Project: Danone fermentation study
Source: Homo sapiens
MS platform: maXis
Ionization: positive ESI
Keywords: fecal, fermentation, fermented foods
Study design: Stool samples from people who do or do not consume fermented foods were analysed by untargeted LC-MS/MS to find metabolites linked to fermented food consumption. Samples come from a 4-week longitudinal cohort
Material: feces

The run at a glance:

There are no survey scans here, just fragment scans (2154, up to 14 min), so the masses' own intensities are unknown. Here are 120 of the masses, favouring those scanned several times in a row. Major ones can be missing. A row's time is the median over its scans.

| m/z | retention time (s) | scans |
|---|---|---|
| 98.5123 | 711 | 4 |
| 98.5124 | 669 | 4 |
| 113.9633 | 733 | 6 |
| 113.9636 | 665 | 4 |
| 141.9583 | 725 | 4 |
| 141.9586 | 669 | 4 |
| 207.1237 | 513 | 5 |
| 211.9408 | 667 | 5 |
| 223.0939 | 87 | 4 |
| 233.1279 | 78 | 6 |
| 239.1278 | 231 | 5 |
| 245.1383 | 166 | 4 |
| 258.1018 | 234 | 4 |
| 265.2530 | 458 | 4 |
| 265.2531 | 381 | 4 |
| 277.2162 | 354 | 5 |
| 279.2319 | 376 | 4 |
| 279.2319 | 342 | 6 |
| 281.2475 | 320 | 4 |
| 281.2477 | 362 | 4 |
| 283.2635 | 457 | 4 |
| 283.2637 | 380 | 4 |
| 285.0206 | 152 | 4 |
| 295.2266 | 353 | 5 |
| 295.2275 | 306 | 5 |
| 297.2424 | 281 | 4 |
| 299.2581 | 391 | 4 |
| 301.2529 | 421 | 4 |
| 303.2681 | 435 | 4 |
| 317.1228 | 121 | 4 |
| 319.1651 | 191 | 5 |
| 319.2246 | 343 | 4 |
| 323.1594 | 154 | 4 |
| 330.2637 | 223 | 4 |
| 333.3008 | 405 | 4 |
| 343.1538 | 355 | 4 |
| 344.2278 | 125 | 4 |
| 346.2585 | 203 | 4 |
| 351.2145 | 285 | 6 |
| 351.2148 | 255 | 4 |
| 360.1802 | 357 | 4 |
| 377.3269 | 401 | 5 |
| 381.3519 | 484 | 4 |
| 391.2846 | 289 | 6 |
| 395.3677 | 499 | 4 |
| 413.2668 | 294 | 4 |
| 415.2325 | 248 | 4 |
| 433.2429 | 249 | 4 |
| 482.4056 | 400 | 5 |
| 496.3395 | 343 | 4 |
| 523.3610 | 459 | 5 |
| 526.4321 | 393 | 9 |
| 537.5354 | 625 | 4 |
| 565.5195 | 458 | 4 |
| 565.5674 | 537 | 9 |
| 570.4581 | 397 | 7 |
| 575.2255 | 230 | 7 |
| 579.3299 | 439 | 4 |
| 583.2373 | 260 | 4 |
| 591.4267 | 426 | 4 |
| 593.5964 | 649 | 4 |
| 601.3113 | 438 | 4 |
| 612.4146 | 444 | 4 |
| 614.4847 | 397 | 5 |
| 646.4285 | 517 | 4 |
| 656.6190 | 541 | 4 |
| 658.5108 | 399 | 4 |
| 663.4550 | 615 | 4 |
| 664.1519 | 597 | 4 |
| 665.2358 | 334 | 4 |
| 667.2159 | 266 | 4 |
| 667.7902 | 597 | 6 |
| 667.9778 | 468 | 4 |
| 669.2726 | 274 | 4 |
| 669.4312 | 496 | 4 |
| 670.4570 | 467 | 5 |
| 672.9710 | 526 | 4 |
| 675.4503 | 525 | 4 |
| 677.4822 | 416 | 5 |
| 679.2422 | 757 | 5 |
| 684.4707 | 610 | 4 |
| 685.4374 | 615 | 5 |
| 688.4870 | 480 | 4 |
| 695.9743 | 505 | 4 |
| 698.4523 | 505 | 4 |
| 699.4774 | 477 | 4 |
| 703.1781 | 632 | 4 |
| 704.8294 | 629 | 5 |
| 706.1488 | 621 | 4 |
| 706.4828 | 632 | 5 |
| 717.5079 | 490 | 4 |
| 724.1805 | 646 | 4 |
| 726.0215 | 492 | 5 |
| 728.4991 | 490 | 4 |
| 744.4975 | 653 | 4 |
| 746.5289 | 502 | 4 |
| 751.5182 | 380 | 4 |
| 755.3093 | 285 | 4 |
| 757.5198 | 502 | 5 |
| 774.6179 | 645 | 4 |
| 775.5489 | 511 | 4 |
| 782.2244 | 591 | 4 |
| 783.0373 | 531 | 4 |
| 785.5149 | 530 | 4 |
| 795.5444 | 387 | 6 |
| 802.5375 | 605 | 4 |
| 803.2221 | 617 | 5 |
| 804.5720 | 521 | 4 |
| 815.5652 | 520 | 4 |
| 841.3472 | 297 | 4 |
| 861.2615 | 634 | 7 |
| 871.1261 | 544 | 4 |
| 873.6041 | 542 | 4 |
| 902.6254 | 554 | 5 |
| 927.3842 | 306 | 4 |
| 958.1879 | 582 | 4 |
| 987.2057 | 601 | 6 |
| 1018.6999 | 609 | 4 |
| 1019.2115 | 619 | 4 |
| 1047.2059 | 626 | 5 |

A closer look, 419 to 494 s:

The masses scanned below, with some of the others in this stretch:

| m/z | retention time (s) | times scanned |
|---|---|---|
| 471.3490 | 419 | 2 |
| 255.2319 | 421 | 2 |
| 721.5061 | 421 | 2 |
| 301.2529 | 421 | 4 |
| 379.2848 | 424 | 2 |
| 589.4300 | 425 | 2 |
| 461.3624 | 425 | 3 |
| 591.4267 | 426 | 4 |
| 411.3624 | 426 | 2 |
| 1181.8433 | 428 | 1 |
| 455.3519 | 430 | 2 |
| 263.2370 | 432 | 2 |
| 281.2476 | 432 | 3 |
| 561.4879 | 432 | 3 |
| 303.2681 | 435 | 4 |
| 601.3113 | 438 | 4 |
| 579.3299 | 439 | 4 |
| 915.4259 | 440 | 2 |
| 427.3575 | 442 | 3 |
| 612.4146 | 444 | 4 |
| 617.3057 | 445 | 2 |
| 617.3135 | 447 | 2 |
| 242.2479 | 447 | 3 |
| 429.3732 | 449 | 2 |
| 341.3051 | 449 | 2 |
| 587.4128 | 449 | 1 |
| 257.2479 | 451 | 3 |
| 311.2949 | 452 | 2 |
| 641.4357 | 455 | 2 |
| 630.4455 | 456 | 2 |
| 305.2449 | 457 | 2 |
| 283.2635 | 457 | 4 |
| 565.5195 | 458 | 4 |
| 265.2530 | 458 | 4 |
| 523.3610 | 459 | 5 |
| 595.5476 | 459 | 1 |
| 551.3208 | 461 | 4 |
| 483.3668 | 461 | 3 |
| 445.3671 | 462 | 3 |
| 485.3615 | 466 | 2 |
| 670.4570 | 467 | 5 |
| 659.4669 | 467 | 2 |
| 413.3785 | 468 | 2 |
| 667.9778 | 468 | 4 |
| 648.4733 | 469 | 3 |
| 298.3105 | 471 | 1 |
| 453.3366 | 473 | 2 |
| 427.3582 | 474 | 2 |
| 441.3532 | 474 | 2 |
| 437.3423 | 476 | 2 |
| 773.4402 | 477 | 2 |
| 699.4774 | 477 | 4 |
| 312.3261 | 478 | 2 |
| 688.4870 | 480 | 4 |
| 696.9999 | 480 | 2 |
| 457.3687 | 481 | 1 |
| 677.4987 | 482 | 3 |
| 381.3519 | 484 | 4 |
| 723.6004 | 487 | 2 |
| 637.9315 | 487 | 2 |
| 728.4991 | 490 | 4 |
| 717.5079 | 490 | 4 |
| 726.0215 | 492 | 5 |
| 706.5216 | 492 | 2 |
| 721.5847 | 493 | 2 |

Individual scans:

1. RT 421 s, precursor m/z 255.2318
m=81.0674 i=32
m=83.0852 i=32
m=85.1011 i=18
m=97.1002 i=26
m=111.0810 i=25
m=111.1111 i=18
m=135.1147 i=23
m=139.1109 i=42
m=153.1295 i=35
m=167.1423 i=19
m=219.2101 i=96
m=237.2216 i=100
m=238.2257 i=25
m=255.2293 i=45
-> The ion is C16H31O2+. Confidence 1.00.
Peaks:
83.0852 C6H11+
85.1011 C6H13+
97.1002 C7H13+
111.0810 C7H11O+
139.1109 C9H15O+
167.1423 C11H19O+
219.2101 C16H27+
237.2216 C16H29O+
255.2293 C16H31O2+ (precursor)

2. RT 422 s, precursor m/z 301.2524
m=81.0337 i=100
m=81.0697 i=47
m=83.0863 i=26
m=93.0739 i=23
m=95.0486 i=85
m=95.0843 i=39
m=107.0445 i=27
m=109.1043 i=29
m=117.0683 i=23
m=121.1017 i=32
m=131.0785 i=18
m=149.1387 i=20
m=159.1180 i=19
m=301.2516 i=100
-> The ion is C21H33O+. Confidence 0.98.
Chance of each structure for C21H32O [M+H]+:
19% 2-[(1E,8Z,11Z)-heptadeca-1,8,11-trienyl]furan, CCCCCC=CCC=CCCCCCC=Cc1ccco1
81% not listed
Peaks:
81.0337 C5H5O+
81.0697 C6H9+
83.0863 C6H11+
95.0486 C6H7O+
121.1017 C9H13+
159.1180 C12H15+
301.2516 C21H33O+ (precursor)

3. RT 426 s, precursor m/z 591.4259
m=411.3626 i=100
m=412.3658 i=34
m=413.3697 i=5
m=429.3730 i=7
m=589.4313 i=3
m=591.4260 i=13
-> Likely formula C35H58O7 ([M+H]+, ion C35H59O7+). Confidence 0.95.
Chance of each structure for C35H58O7 [M+H]+:
47% CCC(CCC(C)C1CCC2C3C(=O)C=C4CC(OC5OC(CO)C(O)C(O)C5O)CCC4(C)C3CCC12C)C(C)C
53% not listed
Peaks:
411.3626 C29H47O+
429.3730 C29H49O2+
591.4260 C35H59O7+ (precursor)

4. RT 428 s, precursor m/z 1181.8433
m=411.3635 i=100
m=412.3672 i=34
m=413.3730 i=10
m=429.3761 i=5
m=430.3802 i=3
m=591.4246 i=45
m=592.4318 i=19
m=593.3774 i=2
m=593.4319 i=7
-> Elutes with scan 3, and the two masses fit one molecule, C35H58O7, as [M+H]+ there and [2M+H]+ here. The ion is then C70H117O14+.
Peaks:
411.3635 C29H47O+

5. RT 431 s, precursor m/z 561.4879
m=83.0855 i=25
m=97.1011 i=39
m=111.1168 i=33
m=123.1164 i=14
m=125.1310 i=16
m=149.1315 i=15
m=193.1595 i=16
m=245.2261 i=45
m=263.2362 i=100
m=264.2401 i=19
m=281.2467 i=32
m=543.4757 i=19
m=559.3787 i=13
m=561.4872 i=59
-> The ion is C36H65O4+. Confidence 1.00.
Peaks:
83.0855 C6H11+
97.1011 C7H13+
111.1168 C8H15+
123.1164 C9H15+
149.1315 C11H17+
193.1595 C13H21O+
245.2261 C18H29+
263.2362 C18H31O+
281.2467 C18H33O2+
543.4757 C36H63O3+
561.4872 C36H65O4+ (precursor)

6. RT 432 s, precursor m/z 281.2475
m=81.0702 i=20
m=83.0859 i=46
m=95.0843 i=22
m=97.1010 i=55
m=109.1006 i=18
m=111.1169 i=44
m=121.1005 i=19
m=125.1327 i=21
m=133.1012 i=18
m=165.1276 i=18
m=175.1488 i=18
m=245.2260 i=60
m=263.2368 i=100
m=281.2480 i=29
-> The ion is C18H33O2+. Confidence 1.00.
Peaks:
81.0702 C6H9+
83.0859 C6H11+
97.1010 C7H13+
109.1006 C8H13+
111.1169 C8H15+
121.1005 C9H13+
125.1327 C9H17+
133.1012 C10H13+
165.1276 C11H17O+
245.2260 C18H29+
263.2368 C18H31O+
281.2480 C18H33O2+ (precursor)

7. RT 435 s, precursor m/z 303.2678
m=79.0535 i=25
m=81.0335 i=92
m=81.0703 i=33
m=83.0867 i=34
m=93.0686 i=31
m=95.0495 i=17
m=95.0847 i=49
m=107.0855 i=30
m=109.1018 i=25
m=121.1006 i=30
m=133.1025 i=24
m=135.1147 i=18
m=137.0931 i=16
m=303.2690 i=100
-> The ion is C21H35O+. Confidence 1.00.
Chance of each structure for C21H34O [M+H]+:
11% 2-[(8Z,11Z)-heptadeca-8,11-dienyl]furan, CCCCCC=CCC=CCCCCCCCc1ccco1
89% not listed
Peaks:
79.0535 C6H7+
81.0335 C5H5O+
81.0703 C6H9+
83.0867 C6H11+
95.0495 C6H7O+
95.0847 C7H11+
107.0855 C8H11+
109.1018 C8H13+
121.1006 C9H13+
303.2690 C21H35O+ (precursor)

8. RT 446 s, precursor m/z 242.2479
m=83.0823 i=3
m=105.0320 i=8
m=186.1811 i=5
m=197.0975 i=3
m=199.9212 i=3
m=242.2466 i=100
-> The ion is C15H32NO+. This scan alone may not settle the call.

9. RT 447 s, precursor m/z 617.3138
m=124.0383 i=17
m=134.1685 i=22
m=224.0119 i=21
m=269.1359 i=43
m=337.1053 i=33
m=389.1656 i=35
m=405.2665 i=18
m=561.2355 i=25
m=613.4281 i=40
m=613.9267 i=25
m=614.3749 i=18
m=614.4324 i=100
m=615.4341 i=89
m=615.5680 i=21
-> No confident formula. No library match.

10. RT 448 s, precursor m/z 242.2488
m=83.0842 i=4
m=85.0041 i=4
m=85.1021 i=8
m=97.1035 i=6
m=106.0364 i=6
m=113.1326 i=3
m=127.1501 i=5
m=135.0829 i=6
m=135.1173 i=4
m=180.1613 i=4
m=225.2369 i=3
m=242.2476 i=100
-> The ion is C15H32NO+. This scan alone may not settle the call.

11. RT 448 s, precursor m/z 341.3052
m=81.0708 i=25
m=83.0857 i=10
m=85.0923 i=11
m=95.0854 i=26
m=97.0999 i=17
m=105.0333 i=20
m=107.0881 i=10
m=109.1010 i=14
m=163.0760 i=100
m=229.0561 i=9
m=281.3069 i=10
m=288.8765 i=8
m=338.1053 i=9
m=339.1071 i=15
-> Tentative composition C21H41O3+.

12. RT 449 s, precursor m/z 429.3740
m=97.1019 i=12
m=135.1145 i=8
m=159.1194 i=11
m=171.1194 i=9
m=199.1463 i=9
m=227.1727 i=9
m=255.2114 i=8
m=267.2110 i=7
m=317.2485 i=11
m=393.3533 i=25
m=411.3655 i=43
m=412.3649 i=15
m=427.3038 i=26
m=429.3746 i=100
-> Tentative composition C29H49O2+.

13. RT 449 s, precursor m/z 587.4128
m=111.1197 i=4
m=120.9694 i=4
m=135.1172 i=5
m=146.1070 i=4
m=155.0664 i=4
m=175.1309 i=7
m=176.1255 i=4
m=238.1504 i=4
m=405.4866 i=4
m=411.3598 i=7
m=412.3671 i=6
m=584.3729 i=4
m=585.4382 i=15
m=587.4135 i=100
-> Small ions: 135.1172 C10H15+. No confident formula. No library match.

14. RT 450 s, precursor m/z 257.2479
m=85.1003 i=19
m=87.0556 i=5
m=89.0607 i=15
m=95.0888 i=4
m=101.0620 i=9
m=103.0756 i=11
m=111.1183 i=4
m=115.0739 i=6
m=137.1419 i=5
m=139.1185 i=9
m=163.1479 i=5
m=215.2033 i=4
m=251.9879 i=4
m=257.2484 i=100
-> The ion is C16H33O2+.

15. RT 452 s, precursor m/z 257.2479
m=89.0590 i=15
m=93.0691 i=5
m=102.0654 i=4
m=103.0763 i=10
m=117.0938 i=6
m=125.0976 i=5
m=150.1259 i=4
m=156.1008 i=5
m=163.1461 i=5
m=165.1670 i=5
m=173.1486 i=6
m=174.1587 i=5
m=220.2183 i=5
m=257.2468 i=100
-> Likely formula C16H32O2 ([M+H]+, ion C16H33O2+).

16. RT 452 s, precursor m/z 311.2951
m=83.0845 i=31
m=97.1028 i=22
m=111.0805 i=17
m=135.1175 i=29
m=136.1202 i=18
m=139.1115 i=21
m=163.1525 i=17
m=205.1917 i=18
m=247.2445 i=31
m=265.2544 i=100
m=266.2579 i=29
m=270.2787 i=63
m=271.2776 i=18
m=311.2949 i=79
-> The ion is C20H39O2+. This scan alone may not settle the call.

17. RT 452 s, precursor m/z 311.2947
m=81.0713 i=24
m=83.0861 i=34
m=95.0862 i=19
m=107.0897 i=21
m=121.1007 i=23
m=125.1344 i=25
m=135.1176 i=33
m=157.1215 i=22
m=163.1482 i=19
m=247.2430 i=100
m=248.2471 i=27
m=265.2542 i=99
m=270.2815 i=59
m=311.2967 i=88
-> Likely formula C20H38O2 ([M+H]+, ion C20H39O2+). Confidence 0.92.
Peaks:
83.0861 C6H11+
95.0862 C7H11+
121.1007 C9H13+
135.1176 C10H15+
157.1215 C9H17O2+
163.1482 C12H19+
247.2430 C18H31+
265.2542 C18H33O+
311.2967 C20H39O2+ (precursor)

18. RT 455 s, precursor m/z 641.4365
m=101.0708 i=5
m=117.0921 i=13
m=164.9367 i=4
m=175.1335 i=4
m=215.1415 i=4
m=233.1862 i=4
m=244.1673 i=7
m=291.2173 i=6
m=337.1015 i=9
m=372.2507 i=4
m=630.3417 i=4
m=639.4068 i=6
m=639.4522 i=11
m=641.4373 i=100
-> Small ions: 117.0921 C6H13O2+, 101.0708 C4H9N2O+. No confident formula. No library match.

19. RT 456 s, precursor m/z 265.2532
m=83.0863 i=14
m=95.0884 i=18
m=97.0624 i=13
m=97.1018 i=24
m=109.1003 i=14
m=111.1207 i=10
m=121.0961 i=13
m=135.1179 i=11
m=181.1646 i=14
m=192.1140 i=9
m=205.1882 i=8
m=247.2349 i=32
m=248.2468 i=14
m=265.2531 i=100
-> The ion is C18H33O+. This scan alone may not settle the call.

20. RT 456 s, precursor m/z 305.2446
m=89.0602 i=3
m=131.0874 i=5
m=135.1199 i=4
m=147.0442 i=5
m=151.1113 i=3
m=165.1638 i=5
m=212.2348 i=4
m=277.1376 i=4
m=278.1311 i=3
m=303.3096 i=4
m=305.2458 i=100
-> The ion is C18H34NaO2+. This ion alone may not settle the call.

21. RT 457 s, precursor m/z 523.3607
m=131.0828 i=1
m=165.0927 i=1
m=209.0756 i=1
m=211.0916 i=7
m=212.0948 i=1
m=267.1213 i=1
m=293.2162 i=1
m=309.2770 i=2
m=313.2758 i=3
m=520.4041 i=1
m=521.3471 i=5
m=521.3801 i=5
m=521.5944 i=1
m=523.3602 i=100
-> Tentative composition C28H52NaO7+. This scan alone may not settle the call.

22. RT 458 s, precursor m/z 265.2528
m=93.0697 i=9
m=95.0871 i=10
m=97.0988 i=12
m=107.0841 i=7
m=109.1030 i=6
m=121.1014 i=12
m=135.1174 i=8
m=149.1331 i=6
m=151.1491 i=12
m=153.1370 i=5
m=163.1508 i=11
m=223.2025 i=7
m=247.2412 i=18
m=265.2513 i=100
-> The ion is C18H33O+.

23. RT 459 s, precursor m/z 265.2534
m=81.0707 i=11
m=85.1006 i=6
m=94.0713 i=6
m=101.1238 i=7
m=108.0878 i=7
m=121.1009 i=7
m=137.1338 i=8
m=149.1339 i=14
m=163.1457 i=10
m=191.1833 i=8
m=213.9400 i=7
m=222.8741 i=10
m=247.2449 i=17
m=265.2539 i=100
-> Tentative composition C18H33O+.

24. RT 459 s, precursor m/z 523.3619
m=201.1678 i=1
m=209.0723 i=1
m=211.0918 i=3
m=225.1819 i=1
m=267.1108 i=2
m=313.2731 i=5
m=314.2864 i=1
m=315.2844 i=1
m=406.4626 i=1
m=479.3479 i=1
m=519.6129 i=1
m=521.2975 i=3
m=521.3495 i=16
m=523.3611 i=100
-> Tentative composition C30H51O7+. This scan alone may not settle the call.

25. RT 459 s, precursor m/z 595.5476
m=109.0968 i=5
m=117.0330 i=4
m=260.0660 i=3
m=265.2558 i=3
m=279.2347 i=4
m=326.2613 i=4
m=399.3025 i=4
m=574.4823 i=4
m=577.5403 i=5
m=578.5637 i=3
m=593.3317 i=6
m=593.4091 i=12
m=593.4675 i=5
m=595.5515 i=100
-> Neutral losses: H2O to 577.5403. No confident formula. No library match.

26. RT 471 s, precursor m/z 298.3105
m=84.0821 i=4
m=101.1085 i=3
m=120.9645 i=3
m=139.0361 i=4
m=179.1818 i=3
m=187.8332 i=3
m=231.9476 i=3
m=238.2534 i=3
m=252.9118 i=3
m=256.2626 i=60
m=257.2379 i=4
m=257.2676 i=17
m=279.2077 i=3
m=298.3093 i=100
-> Likely formula C19H39NO ([M+H]+, ion C19H40NO+). Confidence 0.98.
Chance of each structure for C19H39NO [M+H]+:
19% Hexadecanoic acid propylamide, CCCCCCCCCCCCCCCC(=O)NCCC
4% Palmitoylisopropylamide, CCCCCCCCCCCCCCCC(=O)NC(C)C
77% not listed
Peaks:
238.2534 C16H32N+
256.2626 C16H34NO+
298.3093 C19H40NO+ (precursor)

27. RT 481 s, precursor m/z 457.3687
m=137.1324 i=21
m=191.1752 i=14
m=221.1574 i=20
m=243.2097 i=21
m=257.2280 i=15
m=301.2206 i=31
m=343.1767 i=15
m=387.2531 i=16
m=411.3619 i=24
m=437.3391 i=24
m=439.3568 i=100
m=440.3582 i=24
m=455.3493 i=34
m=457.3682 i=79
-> The ion is C30H49O3+.

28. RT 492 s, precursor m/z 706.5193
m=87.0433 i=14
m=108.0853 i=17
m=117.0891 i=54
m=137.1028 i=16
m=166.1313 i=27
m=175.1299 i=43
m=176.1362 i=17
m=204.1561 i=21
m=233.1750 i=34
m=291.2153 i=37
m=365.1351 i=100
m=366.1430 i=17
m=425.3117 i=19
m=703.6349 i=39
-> Small ions: 87.0433 C4H7O2+. No confident formula. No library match.

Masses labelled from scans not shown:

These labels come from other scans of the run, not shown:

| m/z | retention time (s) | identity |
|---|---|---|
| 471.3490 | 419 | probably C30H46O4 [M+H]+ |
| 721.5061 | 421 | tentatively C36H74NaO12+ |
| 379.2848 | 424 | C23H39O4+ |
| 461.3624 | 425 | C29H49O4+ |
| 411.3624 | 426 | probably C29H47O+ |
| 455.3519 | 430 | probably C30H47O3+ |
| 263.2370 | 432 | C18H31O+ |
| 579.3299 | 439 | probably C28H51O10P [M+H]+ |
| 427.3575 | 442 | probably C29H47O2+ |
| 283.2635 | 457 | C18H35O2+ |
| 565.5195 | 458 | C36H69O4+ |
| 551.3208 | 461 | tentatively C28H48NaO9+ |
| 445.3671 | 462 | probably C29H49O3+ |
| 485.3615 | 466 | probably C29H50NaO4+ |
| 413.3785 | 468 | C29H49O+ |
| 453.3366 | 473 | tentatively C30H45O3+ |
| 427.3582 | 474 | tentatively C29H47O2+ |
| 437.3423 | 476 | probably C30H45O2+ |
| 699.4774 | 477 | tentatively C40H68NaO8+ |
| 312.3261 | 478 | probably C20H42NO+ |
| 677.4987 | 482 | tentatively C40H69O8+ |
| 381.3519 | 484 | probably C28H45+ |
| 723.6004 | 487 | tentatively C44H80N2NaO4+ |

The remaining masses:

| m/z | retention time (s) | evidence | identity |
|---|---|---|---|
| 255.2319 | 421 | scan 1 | C16H31O2+ |
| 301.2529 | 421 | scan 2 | C21H33O+ |
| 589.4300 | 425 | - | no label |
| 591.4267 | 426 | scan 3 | probably C35H58O7 [M+H]+ |
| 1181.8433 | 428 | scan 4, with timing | probably [2M+H]+ of the molecule that gives 591.4267 (C35H58O7) |
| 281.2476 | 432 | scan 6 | C18H33O2+ |
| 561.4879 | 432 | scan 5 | C36H65O4+ |
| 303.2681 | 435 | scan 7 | C21H35O+ |
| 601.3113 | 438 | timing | probably [M+Na]+ of the molecule that gives 579.3299 (C28H51O10P) |
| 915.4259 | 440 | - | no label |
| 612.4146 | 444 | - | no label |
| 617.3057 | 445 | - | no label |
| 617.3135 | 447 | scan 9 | no label |
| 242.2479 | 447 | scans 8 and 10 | probably C15H32NO+ |
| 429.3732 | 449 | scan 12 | tentatively C29H49O2+ |
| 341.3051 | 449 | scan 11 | tentatively C21H41O3+ |
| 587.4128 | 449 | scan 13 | no label |
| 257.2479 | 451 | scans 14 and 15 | probably C16H32O2 [M+H]+ |
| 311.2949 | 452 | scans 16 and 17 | probably C20H38O2 [M+H]+ |
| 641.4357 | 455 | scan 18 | no label |
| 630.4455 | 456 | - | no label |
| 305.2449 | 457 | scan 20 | probably C18H34NaO2+ |
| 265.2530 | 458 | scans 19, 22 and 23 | probably C18H33O+ |
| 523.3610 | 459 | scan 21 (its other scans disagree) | tentatively C28H52NaO7+ |
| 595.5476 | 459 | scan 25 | no label |
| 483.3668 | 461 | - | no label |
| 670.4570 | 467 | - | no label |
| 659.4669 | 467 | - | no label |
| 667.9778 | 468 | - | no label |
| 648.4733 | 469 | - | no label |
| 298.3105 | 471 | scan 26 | probably C19H39NO [M+H]+ |
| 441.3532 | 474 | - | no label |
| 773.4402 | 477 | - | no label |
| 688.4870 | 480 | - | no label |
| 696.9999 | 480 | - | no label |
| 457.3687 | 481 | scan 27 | probably C30H49O3+ |
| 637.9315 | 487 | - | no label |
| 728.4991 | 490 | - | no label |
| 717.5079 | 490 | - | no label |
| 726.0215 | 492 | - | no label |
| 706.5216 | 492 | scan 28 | no label |
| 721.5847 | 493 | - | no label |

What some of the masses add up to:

- At 426 s, 2 masses probably come from one molecule, C35H58O7: 591.4267 [M+H]+ and 1181.8433 [2M+H]+.
- At 439 s, 2 masses probably come from one molecule, C28H51O10P: 579.3299 [M+H]+ and 601.3113 [M+Na]+.